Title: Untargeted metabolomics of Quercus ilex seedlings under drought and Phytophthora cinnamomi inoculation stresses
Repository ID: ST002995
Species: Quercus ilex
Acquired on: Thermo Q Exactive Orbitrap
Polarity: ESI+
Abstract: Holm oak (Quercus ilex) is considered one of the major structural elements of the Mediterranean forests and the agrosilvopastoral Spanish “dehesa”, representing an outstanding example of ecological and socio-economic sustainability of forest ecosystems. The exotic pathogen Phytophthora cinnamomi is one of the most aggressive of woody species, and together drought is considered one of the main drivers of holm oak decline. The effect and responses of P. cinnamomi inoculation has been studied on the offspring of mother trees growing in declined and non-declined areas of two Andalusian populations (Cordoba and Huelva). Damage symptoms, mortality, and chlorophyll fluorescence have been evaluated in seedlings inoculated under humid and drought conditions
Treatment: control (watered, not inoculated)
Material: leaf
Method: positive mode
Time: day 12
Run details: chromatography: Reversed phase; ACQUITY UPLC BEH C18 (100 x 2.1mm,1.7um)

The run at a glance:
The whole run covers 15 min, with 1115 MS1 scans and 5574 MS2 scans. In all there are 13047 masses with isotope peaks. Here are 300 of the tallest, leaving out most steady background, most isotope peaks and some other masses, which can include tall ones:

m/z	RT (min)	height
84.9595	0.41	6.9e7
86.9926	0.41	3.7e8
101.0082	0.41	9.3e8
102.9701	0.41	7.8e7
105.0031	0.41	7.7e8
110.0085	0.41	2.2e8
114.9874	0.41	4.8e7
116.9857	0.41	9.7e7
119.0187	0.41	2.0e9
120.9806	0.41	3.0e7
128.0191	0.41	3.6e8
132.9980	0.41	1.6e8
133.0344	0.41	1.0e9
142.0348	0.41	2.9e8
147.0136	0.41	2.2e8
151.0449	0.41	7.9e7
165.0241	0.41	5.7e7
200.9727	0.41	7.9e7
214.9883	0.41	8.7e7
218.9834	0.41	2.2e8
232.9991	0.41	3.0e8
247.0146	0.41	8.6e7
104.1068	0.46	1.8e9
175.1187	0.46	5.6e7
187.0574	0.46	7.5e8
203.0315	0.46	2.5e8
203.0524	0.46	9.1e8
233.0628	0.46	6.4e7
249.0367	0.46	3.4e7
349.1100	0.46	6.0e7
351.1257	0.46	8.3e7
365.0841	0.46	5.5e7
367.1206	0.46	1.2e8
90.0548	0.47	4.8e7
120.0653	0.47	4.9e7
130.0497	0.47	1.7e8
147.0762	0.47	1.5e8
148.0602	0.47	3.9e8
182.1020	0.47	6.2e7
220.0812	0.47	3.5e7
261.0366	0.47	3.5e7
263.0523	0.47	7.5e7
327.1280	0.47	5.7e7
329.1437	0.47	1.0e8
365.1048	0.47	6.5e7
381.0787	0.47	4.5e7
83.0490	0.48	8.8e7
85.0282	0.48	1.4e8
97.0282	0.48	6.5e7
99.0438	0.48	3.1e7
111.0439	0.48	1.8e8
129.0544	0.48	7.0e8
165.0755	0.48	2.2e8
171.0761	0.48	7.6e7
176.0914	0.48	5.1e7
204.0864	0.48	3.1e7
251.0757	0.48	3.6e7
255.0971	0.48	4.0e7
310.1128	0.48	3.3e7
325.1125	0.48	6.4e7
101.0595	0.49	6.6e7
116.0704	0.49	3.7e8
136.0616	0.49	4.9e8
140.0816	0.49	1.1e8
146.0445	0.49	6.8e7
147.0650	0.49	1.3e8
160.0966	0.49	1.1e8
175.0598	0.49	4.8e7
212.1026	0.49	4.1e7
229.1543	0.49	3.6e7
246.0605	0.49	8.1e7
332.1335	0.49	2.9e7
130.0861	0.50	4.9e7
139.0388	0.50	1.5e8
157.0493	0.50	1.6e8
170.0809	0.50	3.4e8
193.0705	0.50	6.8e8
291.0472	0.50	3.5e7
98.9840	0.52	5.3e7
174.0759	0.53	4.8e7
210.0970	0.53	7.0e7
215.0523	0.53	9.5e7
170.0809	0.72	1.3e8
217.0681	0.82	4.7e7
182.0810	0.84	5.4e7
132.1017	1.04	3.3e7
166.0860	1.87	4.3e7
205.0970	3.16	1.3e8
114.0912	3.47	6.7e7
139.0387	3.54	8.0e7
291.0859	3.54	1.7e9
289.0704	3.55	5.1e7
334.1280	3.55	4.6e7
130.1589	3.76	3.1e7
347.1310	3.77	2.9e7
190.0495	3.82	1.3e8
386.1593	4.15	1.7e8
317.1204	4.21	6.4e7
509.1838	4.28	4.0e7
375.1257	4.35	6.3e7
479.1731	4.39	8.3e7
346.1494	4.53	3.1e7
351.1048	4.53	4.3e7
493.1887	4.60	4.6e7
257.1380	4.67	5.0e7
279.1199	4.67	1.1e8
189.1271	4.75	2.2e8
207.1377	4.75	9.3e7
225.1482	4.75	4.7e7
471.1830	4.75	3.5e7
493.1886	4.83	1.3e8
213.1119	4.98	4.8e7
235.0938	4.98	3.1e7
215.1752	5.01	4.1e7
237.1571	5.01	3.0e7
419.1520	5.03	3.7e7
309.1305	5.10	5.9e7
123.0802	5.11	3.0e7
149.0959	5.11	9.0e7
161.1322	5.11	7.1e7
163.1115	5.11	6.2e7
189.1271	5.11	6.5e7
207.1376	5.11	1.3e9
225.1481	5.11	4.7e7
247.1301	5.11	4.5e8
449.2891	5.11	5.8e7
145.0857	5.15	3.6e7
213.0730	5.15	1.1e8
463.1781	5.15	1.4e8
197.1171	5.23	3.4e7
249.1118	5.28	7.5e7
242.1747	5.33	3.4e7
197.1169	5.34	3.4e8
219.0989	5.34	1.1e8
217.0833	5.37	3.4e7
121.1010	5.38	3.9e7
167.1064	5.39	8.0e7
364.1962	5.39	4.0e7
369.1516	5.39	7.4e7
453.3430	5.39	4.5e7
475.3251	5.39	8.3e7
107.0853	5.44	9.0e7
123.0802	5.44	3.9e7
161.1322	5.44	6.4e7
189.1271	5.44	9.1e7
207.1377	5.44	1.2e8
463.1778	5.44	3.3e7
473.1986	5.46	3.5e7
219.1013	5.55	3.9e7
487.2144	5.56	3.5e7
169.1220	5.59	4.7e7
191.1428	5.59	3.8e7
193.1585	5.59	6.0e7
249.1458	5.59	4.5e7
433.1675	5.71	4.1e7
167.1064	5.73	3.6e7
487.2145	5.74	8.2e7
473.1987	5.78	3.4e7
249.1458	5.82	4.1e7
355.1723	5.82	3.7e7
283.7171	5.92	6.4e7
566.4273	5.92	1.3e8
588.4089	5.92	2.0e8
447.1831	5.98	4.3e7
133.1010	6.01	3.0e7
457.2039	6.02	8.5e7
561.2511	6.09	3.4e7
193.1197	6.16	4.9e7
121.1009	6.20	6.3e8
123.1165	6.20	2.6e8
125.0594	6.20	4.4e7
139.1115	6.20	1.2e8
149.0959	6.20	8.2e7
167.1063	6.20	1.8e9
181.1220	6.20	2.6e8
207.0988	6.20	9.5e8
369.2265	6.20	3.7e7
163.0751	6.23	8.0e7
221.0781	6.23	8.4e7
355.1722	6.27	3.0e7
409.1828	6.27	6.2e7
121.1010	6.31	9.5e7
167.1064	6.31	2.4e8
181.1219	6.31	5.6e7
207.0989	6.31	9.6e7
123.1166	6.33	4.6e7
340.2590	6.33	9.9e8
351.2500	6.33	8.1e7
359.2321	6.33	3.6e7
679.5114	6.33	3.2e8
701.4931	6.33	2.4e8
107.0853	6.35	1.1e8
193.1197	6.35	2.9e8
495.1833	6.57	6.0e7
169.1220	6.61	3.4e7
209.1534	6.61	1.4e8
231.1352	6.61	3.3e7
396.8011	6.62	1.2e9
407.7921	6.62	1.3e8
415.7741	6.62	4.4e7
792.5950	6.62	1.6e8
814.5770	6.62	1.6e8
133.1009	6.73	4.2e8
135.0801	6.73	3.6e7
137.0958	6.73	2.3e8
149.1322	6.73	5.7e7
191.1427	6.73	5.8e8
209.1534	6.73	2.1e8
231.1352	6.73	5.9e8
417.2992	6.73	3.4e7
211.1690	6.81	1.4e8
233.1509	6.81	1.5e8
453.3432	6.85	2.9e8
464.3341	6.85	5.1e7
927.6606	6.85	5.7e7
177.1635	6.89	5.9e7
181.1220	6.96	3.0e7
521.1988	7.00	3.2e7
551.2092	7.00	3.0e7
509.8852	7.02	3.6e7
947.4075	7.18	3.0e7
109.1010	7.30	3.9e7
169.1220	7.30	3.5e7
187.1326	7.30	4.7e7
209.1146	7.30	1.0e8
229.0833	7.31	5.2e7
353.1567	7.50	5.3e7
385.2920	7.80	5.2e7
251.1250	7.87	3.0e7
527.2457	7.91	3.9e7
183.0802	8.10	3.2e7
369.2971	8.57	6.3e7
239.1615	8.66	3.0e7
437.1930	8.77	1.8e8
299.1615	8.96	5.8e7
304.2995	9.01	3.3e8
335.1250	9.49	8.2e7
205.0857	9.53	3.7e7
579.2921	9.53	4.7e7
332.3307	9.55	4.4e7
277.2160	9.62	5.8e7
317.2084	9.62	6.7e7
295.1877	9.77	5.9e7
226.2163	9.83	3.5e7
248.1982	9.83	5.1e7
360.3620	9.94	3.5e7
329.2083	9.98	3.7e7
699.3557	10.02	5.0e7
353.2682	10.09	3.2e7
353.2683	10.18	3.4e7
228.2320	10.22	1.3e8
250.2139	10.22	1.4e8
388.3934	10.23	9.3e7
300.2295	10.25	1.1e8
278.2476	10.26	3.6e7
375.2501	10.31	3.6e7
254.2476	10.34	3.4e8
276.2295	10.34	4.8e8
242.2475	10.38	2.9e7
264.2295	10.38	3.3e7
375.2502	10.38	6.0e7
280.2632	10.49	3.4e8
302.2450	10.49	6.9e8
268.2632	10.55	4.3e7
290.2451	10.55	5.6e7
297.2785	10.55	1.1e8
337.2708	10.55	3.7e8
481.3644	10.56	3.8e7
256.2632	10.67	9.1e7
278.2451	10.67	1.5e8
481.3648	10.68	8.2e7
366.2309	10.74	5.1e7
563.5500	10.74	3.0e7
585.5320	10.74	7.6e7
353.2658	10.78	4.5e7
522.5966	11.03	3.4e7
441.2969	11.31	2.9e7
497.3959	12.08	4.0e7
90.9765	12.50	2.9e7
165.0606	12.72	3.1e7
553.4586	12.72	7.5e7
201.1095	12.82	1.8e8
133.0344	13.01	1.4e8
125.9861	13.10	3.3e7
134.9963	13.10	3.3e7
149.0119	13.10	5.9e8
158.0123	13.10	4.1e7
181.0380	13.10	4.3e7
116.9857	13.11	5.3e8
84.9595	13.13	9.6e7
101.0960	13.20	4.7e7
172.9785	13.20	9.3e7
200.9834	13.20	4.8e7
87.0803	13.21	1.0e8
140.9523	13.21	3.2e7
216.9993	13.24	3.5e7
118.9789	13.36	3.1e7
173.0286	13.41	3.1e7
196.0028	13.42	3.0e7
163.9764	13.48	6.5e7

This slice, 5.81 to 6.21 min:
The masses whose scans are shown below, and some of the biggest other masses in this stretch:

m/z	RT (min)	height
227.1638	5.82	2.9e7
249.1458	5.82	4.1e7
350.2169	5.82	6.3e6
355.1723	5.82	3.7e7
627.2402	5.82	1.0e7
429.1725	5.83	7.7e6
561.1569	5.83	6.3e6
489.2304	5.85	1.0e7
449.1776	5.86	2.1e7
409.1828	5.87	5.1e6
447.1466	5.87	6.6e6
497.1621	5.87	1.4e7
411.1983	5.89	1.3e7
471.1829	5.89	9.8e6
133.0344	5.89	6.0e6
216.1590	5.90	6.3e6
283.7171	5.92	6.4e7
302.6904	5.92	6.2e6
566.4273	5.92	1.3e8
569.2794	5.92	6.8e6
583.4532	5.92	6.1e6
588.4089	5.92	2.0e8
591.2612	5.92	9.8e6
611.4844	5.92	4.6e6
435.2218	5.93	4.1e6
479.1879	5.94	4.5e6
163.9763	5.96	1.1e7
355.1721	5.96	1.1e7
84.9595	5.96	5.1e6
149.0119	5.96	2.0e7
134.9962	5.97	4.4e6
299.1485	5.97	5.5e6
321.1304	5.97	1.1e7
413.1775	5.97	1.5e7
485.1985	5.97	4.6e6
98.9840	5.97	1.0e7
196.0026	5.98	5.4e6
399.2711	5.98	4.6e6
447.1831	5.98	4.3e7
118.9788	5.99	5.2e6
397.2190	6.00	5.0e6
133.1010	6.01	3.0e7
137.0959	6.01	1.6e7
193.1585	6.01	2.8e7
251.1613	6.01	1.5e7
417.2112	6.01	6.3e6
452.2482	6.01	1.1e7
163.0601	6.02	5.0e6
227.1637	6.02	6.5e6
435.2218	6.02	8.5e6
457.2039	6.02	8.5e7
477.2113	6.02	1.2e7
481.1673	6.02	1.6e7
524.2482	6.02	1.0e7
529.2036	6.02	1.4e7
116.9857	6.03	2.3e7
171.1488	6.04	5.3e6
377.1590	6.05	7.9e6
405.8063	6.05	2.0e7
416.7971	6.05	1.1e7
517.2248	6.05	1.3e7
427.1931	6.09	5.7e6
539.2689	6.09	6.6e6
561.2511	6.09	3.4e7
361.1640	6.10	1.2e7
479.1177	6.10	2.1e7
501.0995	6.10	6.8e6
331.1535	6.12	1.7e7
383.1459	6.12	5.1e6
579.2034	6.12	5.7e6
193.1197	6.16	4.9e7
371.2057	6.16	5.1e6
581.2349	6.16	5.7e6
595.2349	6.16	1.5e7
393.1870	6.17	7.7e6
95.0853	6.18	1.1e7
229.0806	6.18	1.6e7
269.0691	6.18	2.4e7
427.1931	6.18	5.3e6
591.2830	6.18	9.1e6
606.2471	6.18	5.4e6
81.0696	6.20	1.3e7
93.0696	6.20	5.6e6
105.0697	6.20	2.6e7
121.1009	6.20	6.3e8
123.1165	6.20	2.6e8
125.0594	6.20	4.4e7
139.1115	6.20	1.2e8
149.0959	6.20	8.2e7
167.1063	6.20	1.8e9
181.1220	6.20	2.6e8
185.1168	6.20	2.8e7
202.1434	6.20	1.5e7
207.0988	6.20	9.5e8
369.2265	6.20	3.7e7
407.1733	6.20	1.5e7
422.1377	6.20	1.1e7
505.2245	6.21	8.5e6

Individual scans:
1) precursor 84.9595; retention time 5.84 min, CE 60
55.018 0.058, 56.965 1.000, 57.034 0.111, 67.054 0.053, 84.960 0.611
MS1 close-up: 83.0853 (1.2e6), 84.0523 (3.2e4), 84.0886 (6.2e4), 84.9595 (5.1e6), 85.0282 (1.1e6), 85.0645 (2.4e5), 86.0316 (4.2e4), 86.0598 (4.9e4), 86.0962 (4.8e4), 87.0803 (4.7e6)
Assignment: Likely inorganic or metal-containing ion. (p = 0.80)

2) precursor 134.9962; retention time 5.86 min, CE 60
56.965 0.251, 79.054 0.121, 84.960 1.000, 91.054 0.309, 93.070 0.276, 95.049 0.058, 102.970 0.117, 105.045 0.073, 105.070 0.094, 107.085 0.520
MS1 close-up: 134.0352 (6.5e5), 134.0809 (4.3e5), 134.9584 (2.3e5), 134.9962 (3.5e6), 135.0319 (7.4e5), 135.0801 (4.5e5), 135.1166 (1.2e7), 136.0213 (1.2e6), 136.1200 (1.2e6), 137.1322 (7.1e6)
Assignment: Likely inorganic or metal-containing ion. (p = 0.80) The spectrum may be mixed.

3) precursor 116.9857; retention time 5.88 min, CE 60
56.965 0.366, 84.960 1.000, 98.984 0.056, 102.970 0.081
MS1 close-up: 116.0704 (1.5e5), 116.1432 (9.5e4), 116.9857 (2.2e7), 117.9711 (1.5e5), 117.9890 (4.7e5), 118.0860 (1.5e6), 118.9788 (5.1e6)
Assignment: Likely inorganic or metal-containing ion. (p = 0.80)

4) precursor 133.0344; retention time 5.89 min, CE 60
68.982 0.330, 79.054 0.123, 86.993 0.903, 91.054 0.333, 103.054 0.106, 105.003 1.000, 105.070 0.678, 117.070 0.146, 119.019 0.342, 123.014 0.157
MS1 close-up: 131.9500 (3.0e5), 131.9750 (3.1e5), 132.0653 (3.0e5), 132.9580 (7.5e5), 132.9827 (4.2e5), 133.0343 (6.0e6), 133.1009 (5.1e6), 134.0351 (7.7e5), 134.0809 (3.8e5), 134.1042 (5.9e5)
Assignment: Probably not a sample metabolite as such: magnesium adduct ion, MgC3H9O4+. (p = 0.97) The spectrum may be mixed.

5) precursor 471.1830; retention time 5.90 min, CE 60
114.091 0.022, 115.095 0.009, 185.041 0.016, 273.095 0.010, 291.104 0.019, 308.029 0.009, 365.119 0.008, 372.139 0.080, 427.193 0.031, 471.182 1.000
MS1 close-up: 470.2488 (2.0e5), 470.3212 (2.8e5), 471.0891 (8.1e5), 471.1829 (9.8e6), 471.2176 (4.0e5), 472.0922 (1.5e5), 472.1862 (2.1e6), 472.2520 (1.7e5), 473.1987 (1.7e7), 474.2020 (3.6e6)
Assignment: Mass differences fit CO2 to 427.193. Small ions: 114.091 C6H12NO+. No confident formula. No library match.

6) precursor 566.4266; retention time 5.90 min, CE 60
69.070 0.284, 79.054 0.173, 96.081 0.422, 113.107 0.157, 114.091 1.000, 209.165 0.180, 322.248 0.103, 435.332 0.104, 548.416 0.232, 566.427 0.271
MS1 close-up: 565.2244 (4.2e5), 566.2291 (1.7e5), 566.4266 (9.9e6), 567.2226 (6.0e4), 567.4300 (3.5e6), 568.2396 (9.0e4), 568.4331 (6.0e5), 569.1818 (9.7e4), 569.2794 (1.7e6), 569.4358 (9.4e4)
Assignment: Ion formula probably C30H56N5O5+. (p = 0.59).
Assigned peaks: 69.070 C5H9+; 79.054 C6H7+; 96.081 C6H10N+; 113.107 C6H13N2+; 114.091 C6H12NO+; 209.165 C12H21N2O+; 322.248 C18H32N3O2+; 435.332 C24H43N4O3+; 548.416 C30H54N5O4+; 566.427 precursor

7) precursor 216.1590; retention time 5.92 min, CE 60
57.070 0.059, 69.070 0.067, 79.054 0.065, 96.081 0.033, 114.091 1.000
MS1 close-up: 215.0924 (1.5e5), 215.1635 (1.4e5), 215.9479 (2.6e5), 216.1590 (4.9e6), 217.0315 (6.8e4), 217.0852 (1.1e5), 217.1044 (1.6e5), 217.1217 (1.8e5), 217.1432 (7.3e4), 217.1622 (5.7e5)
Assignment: C11H21NO3, [M+H]+, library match (level 2). SMILES C(=O)(O)CCCCCNC(=O)CCCC.
Assigned peaks: 57.070 C4H9+; 69.070 C5H9+; 79.054 C6H7+; 96.081 C6H10N+; 114.091 C6H12NO+

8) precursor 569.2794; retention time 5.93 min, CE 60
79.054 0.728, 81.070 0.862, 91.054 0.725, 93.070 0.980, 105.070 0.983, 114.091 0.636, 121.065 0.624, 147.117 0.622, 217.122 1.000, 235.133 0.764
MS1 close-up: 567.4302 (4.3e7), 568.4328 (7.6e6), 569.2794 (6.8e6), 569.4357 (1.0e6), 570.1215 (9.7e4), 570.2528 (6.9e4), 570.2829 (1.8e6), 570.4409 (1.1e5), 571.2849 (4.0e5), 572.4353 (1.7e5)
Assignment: C25H45O14+; most likely C25H44O14 as [M+H]+. No structure assigned. This ion alone may not settle the call. (p = 0.85).
Assigned peaks: 79.054 C6H7+; 81.070 C6H9+; 91.054 C7H7+; 93.070 C7H9+; 105.070 C8H9+; 121.065 C8H9O+; 147.117 C11H15+; 217.122 C14H17O2+; 235.133 C14H19O3+

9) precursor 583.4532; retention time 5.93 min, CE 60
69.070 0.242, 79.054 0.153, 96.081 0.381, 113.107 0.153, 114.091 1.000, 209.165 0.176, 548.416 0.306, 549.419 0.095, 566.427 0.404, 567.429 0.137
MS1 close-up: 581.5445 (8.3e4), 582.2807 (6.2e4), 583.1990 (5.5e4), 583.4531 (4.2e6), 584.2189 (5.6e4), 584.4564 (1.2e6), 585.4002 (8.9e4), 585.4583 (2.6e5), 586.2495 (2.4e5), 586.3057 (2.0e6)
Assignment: Comes out with scan 6, and together they fit one molecule, C30H55N5O5, as [M+H]+ there and [M+NH4]+ here. [M+NH4]+ of C30H55N5O5; best candidate, uncertain: O=C1CCCCCNC(=O)CCCCCNC(=O)CCCCCNC(=O)CCCCCNC(=O)CCCCCN1. (p = 0.66).
Assigned peaks: 69.070 C5H9+; 79.054 C6H7+; 96.081 C6H10N+; 113.107 C6H13N2+; 114.091 C6H12NO+; 209.165 C12H21N2O+; 548.416 C30H54N5O4+; 566.427 C30H56N5O5+
Structure candidates for C30H55N5O5 [M+NH4]+, most likely first: O=C1CCCCCNC(=O)CCCCCNC(=O)CCCCCNC(=O)CCCCCNC(=O)CCCCCN1, p=0.66; none of these, p=0.34

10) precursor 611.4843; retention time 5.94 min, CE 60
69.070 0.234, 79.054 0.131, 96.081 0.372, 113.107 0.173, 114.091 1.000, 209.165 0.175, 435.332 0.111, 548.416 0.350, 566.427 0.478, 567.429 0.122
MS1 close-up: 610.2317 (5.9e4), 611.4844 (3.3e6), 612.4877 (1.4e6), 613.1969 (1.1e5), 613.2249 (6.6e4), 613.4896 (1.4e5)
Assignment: Mass differences fit C2H7N to 566.427. Small ions: 114.091 C6H12NO+, 113.107 C6H13N2+, 96.081 C6H10N+, 79.054 C6H7+, 69.070 C5H9+. Candidate ion formulas, none certain: C32H63N6O5+ 0.20. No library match.

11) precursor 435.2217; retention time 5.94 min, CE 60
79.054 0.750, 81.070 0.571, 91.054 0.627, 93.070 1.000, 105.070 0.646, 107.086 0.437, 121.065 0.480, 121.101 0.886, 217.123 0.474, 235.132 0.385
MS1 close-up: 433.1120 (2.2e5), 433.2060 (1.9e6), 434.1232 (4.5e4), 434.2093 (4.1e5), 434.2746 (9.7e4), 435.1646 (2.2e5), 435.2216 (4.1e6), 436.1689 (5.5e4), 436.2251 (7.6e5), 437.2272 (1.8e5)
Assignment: C20H35O10+; most likely C20H34O10 as [M+H]+. No structure assigned. (p = 0.83).
Assigned peaks: 79.054 C6H7+; 81.070 C6H9+; 91.054 C7H7+; 93.070 C7H9+; 105.070 C8H9+; 107.086 C8H11+; 121.065 C8H9O+; 121.101 C9H13+; 217.123 C14H17O2+; 235.132 C14H19O3+

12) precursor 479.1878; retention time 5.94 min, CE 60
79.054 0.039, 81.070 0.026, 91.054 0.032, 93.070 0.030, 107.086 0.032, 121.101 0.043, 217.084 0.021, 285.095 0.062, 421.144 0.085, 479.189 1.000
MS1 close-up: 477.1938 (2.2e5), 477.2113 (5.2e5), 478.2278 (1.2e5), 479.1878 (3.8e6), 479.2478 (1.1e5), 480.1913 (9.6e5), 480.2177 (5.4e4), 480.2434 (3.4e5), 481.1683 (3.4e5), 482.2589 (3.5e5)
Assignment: Small ions: 121.101 C9H13+, 107.086 C8H11+, 93.070 C7H9+, 91.054 C7H7+, 81.070 C6H9+, 79.054 C6H7+. No confident formula. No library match.

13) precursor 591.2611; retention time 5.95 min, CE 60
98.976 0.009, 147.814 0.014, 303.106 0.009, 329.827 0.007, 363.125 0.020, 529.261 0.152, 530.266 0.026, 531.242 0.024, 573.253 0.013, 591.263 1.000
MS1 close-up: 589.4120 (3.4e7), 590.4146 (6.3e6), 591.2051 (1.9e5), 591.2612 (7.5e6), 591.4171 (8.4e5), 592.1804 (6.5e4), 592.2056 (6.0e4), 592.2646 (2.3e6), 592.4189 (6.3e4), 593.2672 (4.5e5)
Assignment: Comes out with scan 8, and together they fit one molecule, C25H44O14, as [M+H]+ there and [M+Na]+ here. That would make the ion C25H44NaO14+.
Assigned peaks: 529.261 C24H42NaO11+; 531.242 C25H39O12+; 591.263 precursor

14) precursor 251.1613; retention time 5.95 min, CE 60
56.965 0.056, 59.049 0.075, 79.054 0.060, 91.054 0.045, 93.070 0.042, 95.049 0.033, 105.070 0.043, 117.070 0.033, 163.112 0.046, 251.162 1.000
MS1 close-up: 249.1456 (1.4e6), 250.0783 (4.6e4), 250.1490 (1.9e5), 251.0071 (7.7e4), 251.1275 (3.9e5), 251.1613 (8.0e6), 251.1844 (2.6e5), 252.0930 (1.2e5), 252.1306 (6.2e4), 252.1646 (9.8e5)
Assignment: Ion formula probably C13H24NaO3+. (p = 0.74).
Assigned peaks: 59.049 C3H7O+; 79.054 C6H7+; 91.054 C7H7+; 93.070 C7H9+; 95.049 C6H7O+; 105.070 C8H9+; 117.070 C9H9+; 163.112 C11H15O+; 251.162 precursor

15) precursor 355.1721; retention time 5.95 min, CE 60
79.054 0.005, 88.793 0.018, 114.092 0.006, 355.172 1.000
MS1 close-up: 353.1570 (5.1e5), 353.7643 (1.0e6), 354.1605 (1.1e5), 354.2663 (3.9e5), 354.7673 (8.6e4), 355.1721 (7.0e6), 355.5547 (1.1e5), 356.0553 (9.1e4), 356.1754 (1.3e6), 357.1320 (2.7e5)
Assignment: Ion formula probably C16H28NaO7+. This scan alone may not settle the call.

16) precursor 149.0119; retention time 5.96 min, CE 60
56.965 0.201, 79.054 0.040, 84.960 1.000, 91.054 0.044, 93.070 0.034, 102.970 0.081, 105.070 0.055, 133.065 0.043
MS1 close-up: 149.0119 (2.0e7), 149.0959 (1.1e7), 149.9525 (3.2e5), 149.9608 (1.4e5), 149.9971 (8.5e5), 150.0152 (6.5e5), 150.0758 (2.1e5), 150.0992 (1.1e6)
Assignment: Probably not a sample metabolite as such: calcium adduct ion, CaC3H9O4+. (p = 0.96)

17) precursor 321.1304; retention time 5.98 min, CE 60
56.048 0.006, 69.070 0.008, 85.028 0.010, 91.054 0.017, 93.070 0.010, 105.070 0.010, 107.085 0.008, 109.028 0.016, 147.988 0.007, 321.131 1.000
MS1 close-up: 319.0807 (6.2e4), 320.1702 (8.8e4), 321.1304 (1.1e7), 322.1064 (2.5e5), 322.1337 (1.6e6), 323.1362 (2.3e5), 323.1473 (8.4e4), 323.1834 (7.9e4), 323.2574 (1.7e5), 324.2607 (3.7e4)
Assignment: C15H22NaO6+; most likely C15H22O6 as [M+Na]+. No structure assigned. This ion alone may not settle the call. (p = 0.81).
Assigned peaks: 69.070 C5H9+; 85.028 C4H5O2+; 91.054 C7H7+; 93.070 C7H9+; 105.070 C8H9+; 107.085 C8H11+; 109.028 C6H5O2+; 321.131 precursor

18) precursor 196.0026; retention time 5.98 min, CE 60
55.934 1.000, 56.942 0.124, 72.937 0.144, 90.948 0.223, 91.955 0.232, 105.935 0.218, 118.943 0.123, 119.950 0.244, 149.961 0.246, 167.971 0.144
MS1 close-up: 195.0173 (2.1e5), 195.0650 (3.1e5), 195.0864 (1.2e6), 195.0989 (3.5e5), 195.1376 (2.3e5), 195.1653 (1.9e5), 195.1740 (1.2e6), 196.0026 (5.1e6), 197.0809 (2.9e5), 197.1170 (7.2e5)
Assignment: Likely inorganic or metal-containing ion. (p = 0.80)

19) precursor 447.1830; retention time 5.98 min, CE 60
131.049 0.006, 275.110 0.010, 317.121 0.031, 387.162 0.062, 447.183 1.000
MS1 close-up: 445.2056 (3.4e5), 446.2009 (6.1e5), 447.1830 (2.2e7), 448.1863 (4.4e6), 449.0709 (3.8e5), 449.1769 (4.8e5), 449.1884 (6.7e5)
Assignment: C18H32NaO11+; most likely C18H32O11 as [M+Na]+. No structure assigned. (p = 0.90).
Assigned peaks: 131.049 C9H7O+; 275.110 C10H20NaO7+; 317.121 C12H22NaO8+; 387.162 C16H28NaO9+; 447.183 precursor

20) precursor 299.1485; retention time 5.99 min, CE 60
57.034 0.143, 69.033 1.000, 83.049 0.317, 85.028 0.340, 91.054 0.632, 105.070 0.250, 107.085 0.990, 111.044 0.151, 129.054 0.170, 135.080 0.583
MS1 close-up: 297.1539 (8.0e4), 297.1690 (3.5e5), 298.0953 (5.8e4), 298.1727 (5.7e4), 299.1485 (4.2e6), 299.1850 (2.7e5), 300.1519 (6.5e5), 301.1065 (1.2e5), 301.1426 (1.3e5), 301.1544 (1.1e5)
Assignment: Appears at about the same time as scan 17, and the two masses fit one molecule, C15H22O6, as [M+Na]+ there and [M+H]+ here. The ion is then C15H23O6+.
Assigned peaks: 57.034 C3H5O+; 69.033 C4H5O+; 83.049 C5H7O+; 85.028 C4H5O2+; 91.054 C7H7+; 105.070 C8H9+; 107.085 C8H11+; 111.044 C6H7O2+; 129.054 C6H9O3+; 135.080 C9H11O+

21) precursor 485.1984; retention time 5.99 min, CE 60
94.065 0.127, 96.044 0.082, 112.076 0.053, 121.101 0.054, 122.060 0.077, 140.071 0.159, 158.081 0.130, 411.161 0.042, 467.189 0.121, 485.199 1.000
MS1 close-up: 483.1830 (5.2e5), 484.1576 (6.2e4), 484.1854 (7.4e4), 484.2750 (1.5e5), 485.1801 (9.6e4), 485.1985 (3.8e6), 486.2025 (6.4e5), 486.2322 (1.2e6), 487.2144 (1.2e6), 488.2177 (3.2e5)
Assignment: Mass differences fit H2O to 467.189. Small ions: 158.081 C7H12NO3+, 140.071 C7H10NO2+, 122.060 C7H8NO+, 121.101 C9H13+, 112.076 C6H10NO+, 96.044 C5H6NO+, 94.065 C6H8N+. Candidate ion formulas, none certain: C29H30N2O3P+ 0.39; C18H33N2O13+ 0.11. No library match.

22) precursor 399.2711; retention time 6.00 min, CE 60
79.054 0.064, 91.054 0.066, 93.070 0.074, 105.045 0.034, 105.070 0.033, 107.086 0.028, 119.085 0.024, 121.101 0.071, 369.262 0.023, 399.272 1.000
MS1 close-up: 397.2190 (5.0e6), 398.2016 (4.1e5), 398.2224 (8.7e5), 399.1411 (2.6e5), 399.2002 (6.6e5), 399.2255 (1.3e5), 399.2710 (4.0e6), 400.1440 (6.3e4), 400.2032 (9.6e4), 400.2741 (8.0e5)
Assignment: Mass differences fit CH2O to 369.262. Small ions: 121.101 C9H13+, 119.085 C9H11+, 107.086 C8H11+, 105.070 C8H9+, 105.045 C6H5N2+, 93.070 C7H9+, 91.054 C7H7+, 79.054 C6H7+. Candidate ion formulas, none certain: C18H35N6O4+ 0.44; C20H40NaO6+ 0.19. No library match.

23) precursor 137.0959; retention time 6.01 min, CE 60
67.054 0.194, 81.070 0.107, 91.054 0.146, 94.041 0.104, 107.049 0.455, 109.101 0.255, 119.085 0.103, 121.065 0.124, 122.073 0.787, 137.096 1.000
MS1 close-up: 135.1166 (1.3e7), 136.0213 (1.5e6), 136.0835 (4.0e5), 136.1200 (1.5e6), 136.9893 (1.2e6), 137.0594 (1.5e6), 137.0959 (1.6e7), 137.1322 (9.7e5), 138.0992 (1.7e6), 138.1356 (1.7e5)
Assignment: Composition C9H13O+; not identified further. (p = 1.00).
Assigned peaks: 67.054 C5H7+; 81.070 C6H9+; 91.054 C7H7+; 94.041 C6H6O+•; 107.049 C7H7O+; 109.101 C8H13+; 119.085 C9H11+; 121.065 C8H9O+; 122.073 C8H10O+•; 137.096 precursor

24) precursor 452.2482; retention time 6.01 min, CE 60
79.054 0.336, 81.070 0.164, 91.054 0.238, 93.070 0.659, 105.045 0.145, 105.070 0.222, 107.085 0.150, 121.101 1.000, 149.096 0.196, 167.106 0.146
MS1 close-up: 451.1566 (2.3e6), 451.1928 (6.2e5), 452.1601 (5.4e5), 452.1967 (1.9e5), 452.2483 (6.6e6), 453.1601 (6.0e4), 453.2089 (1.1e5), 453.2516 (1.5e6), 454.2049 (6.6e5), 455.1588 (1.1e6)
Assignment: Ion formula probably C20H38NO10+. (p = 0.82).
Assigned peaks: 79.054 C6H7+; 81.070 C6H9+; 91.054 C7H7+; 93.070 C7H9+; 105.070 C8H9+; 107.085 C8H11+; 121.101 C9H13+; 149.096 C10H13O+; 167.106 C10H15O2+

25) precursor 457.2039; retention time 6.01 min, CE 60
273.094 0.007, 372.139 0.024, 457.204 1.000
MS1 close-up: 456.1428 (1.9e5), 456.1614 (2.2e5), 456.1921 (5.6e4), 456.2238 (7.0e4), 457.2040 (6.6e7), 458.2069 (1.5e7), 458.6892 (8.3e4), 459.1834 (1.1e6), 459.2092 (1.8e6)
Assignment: Comes out with scan 24, and together they fit one molecule, C20H34O10, as [M+NH4]+ there and [M+Na]+ here. That would make the ion C20H34NaO10+.
Assigned peaks: 273.094 C10H18NaO7+; 457.204 precursor

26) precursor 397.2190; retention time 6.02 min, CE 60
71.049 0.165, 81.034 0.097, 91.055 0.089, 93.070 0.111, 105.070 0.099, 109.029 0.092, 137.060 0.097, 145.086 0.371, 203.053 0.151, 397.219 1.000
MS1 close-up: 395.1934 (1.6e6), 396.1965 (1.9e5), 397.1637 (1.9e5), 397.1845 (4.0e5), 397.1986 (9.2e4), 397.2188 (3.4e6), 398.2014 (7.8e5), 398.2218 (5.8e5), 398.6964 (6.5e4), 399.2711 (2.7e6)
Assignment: C19H34NaO7+; most likely C19H34O7 as [M+Na]+. No structure assigned. This ion alone may not settle the call. (p = 0.91).
Assigned peaks: 71.049 C4H7O+; 81.034 C5H5O+; 91.055 C7H7+; 93.070 C7H9+; 105.070 C8H9+; 109.029 C6H5O2+; 137.060 C8H9O2+; 145.086 C7H13O3+; 397.219 precursor

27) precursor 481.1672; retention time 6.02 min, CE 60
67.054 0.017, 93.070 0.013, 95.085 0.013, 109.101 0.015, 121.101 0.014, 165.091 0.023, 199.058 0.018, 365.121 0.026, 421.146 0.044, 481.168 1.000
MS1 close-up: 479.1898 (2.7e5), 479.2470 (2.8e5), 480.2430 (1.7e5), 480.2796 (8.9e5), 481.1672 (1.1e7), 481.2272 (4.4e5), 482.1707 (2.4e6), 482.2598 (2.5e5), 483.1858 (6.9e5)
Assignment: C21H30NaO11+; most likely C21H30O11 as [M+Na]+. No structure assigned. (p = 0.98).
Assigned peaks: 67.054 C5H7+; 93.070 C7H9+; 95.085 C7H11+; 109.101 C8H13+; 121.101 C9H13+; 165.091 C10H13O2+; 199.058 C7H12NaO5+; 365.121 C16H22NaO8+; 421.146 C19H26NaO9+; 481.168 precursor
Structure candidates for C21H30O11 [M+Na]+, most likely first: COC(=O)CC(C)(O)CC(=O)OCC1OC(OCCc2ccc(O)cc2)C(O)C(O)C1O (in silico), p=0.14; CC(=O)OCC(OC(C)=O)C1OC(OC(C)=O)C(OC(C)=O)C2OC3(CCCCC3)OC12, p=0.04; COC1CC(=O)OC(C=CC(CC(OC(C)=O)C(C)OC(C)=O)OC(C)=O)C1OC(C)=O, p=0.04; none of these, p=0.78

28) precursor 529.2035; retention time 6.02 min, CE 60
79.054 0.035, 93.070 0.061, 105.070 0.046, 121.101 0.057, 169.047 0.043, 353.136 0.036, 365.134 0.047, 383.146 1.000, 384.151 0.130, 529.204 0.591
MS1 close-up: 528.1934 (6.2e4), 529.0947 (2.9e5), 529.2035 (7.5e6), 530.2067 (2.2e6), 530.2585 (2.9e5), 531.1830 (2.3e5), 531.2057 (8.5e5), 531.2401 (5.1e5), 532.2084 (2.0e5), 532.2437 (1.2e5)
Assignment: Likely Icariside E4, COc1cc(C2Oc3c(OC)cc(CCCO)cc3C2CO)ccc1OC1OC(C)C(O)C(O)C1O or a close isomer (C26H34O10, [M+Na]+). (p = 0.70).
Assigned peaks: 93.070 C7H9+; 105.070 C8H9+; 121.101 C9H13+; 169.047 C6H10NaO4+; 383.146 C20H24NaO6+; 529.204 precursor

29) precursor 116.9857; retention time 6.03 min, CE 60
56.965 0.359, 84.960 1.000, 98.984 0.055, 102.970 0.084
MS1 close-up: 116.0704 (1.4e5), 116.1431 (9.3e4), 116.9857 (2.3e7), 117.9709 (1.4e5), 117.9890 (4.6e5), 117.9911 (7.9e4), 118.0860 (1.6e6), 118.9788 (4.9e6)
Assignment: Likely inorganic or metal-containing ion. (p = 0.80)

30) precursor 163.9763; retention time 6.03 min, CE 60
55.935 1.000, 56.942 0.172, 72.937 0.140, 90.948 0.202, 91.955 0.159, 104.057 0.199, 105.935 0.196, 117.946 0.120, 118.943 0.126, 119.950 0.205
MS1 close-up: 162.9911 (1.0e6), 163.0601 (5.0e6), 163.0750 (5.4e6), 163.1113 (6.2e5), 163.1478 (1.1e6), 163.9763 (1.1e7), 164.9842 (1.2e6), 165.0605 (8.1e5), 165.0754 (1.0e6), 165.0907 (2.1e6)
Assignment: Likely inorganic or metal-containing ion. (p = 0.80)

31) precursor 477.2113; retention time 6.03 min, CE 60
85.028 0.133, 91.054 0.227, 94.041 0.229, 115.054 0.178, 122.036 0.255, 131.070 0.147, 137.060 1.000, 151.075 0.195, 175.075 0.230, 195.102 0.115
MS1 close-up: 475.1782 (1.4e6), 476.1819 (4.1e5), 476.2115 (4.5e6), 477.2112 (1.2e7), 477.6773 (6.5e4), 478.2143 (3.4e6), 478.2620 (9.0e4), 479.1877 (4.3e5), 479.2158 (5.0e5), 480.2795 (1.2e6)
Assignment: C25H33O9+; most likely C25H32O9 as [M+H]+. No structure assigned. (p = 0.89).
Assigned peaks: 85.028 C4H5O2+; 91.054 C7H7+; 94.041 C6H6O+•; 115.054 C9H7+; 122.036 C7H6O2+•; 131.070 C6H11O3+; 137.060 C8H9O2+; 151.075 C9H11O2+; 175.075 C11H11O2+; 195.102 C11H15O3+

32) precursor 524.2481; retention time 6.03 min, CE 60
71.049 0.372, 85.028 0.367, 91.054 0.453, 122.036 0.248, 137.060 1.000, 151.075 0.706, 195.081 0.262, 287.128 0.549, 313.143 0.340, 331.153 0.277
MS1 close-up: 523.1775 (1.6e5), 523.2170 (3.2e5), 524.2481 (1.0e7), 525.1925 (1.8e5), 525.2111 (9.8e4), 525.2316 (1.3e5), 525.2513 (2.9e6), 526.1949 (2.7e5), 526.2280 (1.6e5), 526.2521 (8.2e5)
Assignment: Appears at about the same time as scan 28, and together they fit one molecule, C26H34O10, as [M+Na]+ there and [M+NH4]+ here. Tentative: Icariside E4 (C26H34O10, [M+NH4]+), COc1cc(C2Oc3c(OC)cc(CCCO)cc3C2CO)ccc1OC1OC(C)C(O)C(O)C1O, or a close isomer.
Assigned peaks: 71.049 C4H7O+; 85.028 C4H5O2+; 91.054 C7H7+; 122.036 C7H6O2+•; 137.060 C8H9O2+; 151.075 C9H11O2+; 195.081 C14H11O+; 287.128 C17H19O4+; 313.143 C19H21O4+; 331.153 C19H23O5+

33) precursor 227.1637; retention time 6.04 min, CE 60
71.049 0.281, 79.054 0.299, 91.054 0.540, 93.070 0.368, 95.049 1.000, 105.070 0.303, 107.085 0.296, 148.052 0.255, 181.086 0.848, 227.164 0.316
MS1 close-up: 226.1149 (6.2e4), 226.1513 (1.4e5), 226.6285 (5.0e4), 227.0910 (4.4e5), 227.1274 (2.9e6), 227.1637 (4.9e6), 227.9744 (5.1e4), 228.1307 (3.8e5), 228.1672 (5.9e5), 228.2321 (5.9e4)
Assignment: C13H23O3+; most likely C13H22O3 as [M+H]+. No structure assigned. This scan alone may not settle the call. (p = 0.89).
Assigned peaks: 71.049 C4H7O+; 79.054 C6H7+; 91.054 C7H7+; 93.070 C7H9+; 95.049 C6H7O+; 105.070 C8H9+; 107.085 C8H11+; 227.164 precursor

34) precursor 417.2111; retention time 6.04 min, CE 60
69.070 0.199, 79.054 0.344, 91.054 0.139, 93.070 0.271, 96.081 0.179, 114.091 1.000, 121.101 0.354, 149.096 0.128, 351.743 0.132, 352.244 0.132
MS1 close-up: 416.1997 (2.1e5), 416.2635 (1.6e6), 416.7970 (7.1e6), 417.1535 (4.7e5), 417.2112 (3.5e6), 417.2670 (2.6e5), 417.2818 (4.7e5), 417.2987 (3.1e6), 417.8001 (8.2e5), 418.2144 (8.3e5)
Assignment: Ion formula probably C20H33O9+. This ion alone may not settle the call. Some main peaks are unassigned, so the spectrum may be mixed. The spectrum may be mixed.

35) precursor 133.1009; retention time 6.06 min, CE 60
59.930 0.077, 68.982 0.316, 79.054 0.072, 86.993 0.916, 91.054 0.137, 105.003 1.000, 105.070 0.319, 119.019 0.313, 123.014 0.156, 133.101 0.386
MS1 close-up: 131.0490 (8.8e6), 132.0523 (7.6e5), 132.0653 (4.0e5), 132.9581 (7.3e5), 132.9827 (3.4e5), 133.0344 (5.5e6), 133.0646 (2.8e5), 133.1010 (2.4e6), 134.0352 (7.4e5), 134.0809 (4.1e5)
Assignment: Composition C10H13+; not identified further. May be an in-source fragment. Some main peaks are unassigned, so the spectrum may be mixed. The spectrum may be mixed.

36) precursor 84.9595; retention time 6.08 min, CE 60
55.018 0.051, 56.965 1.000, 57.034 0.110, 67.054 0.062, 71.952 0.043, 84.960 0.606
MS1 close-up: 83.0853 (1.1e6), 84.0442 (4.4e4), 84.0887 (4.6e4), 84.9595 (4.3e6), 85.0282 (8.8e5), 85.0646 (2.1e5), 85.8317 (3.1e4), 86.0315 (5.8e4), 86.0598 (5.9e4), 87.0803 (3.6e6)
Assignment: Likely inorganic or metal-containing ion. (p = 0.80)

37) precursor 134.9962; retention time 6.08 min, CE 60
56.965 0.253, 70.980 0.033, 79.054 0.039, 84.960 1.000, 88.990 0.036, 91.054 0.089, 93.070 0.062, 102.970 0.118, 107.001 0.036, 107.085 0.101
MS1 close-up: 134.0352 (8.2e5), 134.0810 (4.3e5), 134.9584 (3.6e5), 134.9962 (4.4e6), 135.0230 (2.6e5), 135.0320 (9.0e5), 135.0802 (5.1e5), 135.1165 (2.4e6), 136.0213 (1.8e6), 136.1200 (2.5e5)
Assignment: Probably not a sample metabolite as such: calcium adduct ion, CaC2H7O4+. (p = 0.78) The spectrum may be mixed.

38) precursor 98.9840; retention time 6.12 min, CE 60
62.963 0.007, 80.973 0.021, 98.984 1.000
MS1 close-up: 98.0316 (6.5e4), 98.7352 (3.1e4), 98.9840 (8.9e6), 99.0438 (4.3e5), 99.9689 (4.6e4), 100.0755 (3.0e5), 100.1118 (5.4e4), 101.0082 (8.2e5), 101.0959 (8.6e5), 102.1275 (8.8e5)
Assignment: Likely inorganic or metal-containing ion. This scan alone may not settle the call. (p = 0.78)

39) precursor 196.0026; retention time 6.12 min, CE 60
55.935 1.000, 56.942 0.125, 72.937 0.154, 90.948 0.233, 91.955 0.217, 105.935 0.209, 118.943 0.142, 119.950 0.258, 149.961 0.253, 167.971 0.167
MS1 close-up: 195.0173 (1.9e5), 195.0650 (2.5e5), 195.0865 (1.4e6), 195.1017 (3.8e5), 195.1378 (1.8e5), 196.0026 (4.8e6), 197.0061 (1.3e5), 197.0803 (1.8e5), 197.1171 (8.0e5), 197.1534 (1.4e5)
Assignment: Likely inorganic or metal-containing ion. (p = 0.80)

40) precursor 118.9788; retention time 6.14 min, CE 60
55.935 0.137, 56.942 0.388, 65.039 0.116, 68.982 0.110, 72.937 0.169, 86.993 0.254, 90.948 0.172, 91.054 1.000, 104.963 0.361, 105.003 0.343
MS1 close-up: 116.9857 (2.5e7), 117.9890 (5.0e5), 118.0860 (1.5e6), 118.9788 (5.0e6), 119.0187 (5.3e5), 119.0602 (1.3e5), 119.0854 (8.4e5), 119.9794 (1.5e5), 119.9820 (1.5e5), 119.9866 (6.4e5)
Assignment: Mass differences fit C2H4 to 90.948, C2H6O to 72.937. No confident formula. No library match.

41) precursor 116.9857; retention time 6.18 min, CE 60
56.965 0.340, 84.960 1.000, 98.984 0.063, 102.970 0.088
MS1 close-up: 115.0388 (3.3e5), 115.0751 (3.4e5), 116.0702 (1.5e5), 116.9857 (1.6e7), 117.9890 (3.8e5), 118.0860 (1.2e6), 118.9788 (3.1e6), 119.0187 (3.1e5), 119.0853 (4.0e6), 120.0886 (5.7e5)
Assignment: Likely inorganic or metal-containing ion. (p = 0.80)

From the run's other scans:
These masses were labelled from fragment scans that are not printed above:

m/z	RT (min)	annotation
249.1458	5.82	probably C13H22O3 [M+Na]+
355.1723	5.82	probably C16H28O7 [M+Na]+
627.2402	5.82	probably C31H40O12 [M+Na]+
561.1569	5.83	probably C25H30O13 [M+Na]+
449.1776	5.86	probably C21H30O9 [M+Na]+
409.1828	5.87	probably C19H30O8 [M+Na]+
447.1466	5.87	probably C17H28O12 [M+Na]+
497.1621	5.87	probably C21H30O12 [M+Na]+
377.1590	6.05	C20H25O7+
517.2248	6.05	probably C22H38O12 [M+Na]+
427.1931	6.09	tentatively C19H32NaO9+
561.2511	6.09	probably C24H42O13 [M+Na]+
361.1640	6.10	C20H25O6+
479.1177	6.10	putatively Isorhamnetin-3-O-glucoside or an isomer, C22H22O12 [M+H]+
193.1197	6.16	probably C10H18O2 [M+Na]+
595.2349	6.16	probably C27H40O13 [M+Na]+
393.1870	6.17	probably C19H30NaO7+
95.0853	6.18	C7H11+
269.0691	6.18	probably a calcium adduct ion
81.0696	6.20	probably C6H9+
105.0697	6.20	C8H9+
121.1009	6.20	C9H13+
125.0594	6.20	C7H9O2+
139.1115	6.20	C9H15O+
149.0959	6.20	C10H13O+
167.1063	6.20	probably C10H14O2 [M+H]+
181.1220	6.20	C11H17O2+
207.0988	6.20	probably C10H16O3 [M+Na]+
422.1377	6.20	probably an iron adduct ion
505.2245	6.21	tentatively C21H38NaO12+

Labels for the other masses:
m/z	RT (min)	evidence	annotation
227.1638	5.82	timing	probably [M+H]+ of the molecule that gives 249.1458 (C13H22O3)
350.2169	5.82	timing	probably [M+NH4]+ of the molecule that gives 355.1723 (C16H28O7)
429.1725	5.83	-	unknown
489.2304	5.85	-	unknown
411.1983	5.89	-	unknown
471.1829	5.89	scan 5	unknown
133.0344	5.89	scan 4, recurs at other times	probably a magnesium adduct ion (perhaps background, or a peak's tail)
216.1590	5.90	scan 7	putatively CCCCC(=O)NCCCCCC(=O)O, C11H21NO3 [M+H]+
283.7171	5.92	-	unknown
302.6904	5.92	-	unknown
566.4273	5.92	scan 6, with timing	probably [M+H]+ of the molecule that gives 583.4532 (C30H55N5O5), usually a lab contaminant
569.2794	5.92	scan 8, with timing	probably [M+H]+ of the molecule that gives 591.2612 (C25H44O14)
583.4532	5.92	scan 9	tentatively O=C1CCCCCNC(=O)CCCCCNC(=O)CCCCCNC(=O)CCCCCNC(=O)CCCCCN1, C30H55N5O5 [M+NH4]+, usually a lab contaminant
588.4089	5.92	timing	probably [M+Na]+ of the molecule that gives 583.4532 (C30H55N5O5), usually a lab contaminant
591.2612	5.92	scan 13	probably C25H44O14 [M+Na]+
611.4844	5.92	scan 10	unknown
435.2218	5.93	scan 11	probably C20H34O10 [M+H]+
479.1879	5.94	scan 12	unknown
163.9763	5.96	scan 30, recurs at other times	probably an inorganic or metal-containing ion (perhaps background, or a peak's tail)
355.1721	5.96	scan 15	tentatively C16H28NaO7+
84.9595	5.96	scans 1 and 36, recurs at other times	probably an inorganic or metal-containing ion (perhaps background, or a peak's tail)
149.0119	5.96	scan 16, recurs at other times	probably a calcium adduct ion (perhaps background, or a peak's tail)
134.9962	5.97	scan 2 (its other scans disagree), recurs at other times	probably an inorganic or metal-containing ion (perhaps background, or a peak's tail)
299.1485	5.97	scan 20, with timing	probably [M+H]+ of the molecule that gives 321.1304 (C15H22O6)
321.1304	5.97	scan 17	probably C15H22O6 [M+Na]+
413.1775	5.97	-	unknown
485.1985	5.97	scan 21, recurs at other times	unknown (perhaps background, or a peak's tail)
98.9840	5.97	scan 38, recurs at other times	probably an inorganic or metal-containing ion (perhaps background, or a peak's tail)
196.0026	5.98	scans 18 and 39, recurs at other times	probably an inorganic or metal-containing ion (perhaps background, or a peak's tail)
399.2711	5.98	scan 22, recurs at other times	unknown (perhaps background, or a peak's tail)
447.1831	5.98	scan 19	probably C18H32O11 [M+Na]+
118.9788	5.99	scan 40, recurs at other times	unknown (perhaps background, or a peak's tail)
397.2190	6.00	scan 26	probably C19H34O7 [M+Na]+
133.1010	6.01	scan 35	probably C10H13+ (the spectrum may be mixed)
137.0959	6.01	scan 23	C9H13O+
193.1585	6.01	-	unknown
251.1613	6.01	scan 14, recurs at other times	tentatively C13H24NaO3+ (perhaps background, or a peak's tail)
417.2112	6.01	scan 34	tentatively C20H33O9+ (the spectrum may be mixed)
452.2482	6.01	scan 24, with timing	probably [M+NH4]+ of the molecule that gives 457.2039 (tentatively C20H34O10)
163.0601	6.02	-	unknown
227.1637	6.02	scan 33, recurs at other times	probably C13H22O3 [M+H]+ (perhaps background, or a peak's tail)
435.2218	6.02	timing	probably [M+H]+ of the molecule that gives 457.2039 (tentatively C20H34O10)
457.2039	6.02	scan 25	tentatively C20H34NaO10+, which with 435.2218 and 452.2482 fits [M+Na]+ of C20H34O10
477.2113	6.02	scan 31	probably C25H32O9 [M+H]+
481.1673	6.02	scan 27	probably C21H30O11 [M+Na]+
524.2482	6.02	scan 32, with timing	probably [M+NH4]+ of the molecule that gives 529.2036 (likely Icariside E4 or an isomer)
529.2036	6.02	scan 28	likely Icariside E4 or an isomer, C26H34O10 [M+Na]+
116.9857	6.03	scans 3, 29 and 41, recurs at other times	probably an inorganic or metal-containing ion (perhaps background, or a peak's tail)
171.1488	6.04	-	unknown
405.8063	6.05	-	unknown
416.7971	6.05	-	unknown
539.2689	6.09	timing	probably [M+H]+ of the molecule that gives 561.2511 (C24H42O13)
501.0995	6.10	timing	probably [M+Na]+ of the molecule that gives 479.1177 (putatively Isorhamnetin-3-O-glucoside or an isomer)
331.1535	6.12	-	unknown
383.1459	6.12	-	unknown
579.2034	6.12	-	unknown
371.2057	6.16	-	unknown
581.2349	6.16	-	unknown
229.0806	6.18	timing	probably [M+2Na-H]+ of the molecule that gives 207.0988 (C10H16O3)
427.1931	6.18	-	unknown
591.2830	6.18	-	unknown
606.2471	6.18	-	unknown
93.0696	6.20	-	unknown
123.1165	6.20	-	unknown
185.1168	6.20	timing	probably [M+H]+ of the molecule that gives 207.0988 (C10H16O3)
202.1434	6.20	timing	probably [M+NH4]+ of the molecule that gives 207.0988 (C10H16O3)
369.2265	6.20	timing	probably [2M+H]+ of the molecule that gives 207.0988 (C10H16O3)
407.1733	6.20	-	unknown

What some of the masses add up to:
- At 5.82 min, 2 masses probably come from one molecule, C13H22O3: 249.1458 [M+Na]+ and 227.1638 [M+H]+.
- At 5.82 min, 2 masses probably come from one molecule, C16H28O7: 355.1723 [M+Na]+ and 350.2169 [M+NH4]+.
- At 5.92 min, 3 masses probably come from one molecule, tentatively O=C1CCCCCNC(=O)CCCCCNC(=O)CCCCCNC(=O)CCCCCNC(=O)CCCCCN1 (C30H55N5O5), usually a lab contaminant: 583.4532 [M+NH4]+, 566.4273 [M+H]+ and 588.4089 [M+Na]+.
- At 5.92 min, 2 masses probably come from one molecule, C25H44O14: 591.2612 [M+Na]+ and 569.2794 [M+H]+.
- At 5.97 min, 2 masses probably come from one molecule, C15H22O6: 321.1304 [M+Na]+ and 299.1485 [M+H]+.
- At 6.02 min, 2 masses probably come from one molecule, likely Icariside E4 or an isomer (C26H34O10): 529.2036 [M+Na]+ and 524.2482 [M+NH4]+.
- At 6.02 min, 3 masses probably come from one molecule, C20H34O10: 457.2039 [M+Na]+, 435.2218 [M+H]+ and 452.2482 [M+NH4]+.
- At 6.09 min, 2 masses probably come from one molecule, C24H42O13: 561.2511 [M+Na]+ and 539.2689 [M+H]+.
- At 6.10 min, 2 masses probably come from one molecule, putatively Isorhamnetin-3-O-glucoside or an isomer (C22H22O12): 479.1177 [M+H]+ and 501.0995 [M+Na]+.
- At 6.20 min, 5 masses probably come from one molecule, C10H16O3: 207.0988 [M+Na]+, 185.1168 [M+H]+, 202.1434 [M+NH4]+, 229.0806 [M+2Na-H]+ and 369.2265 [2M+H]+.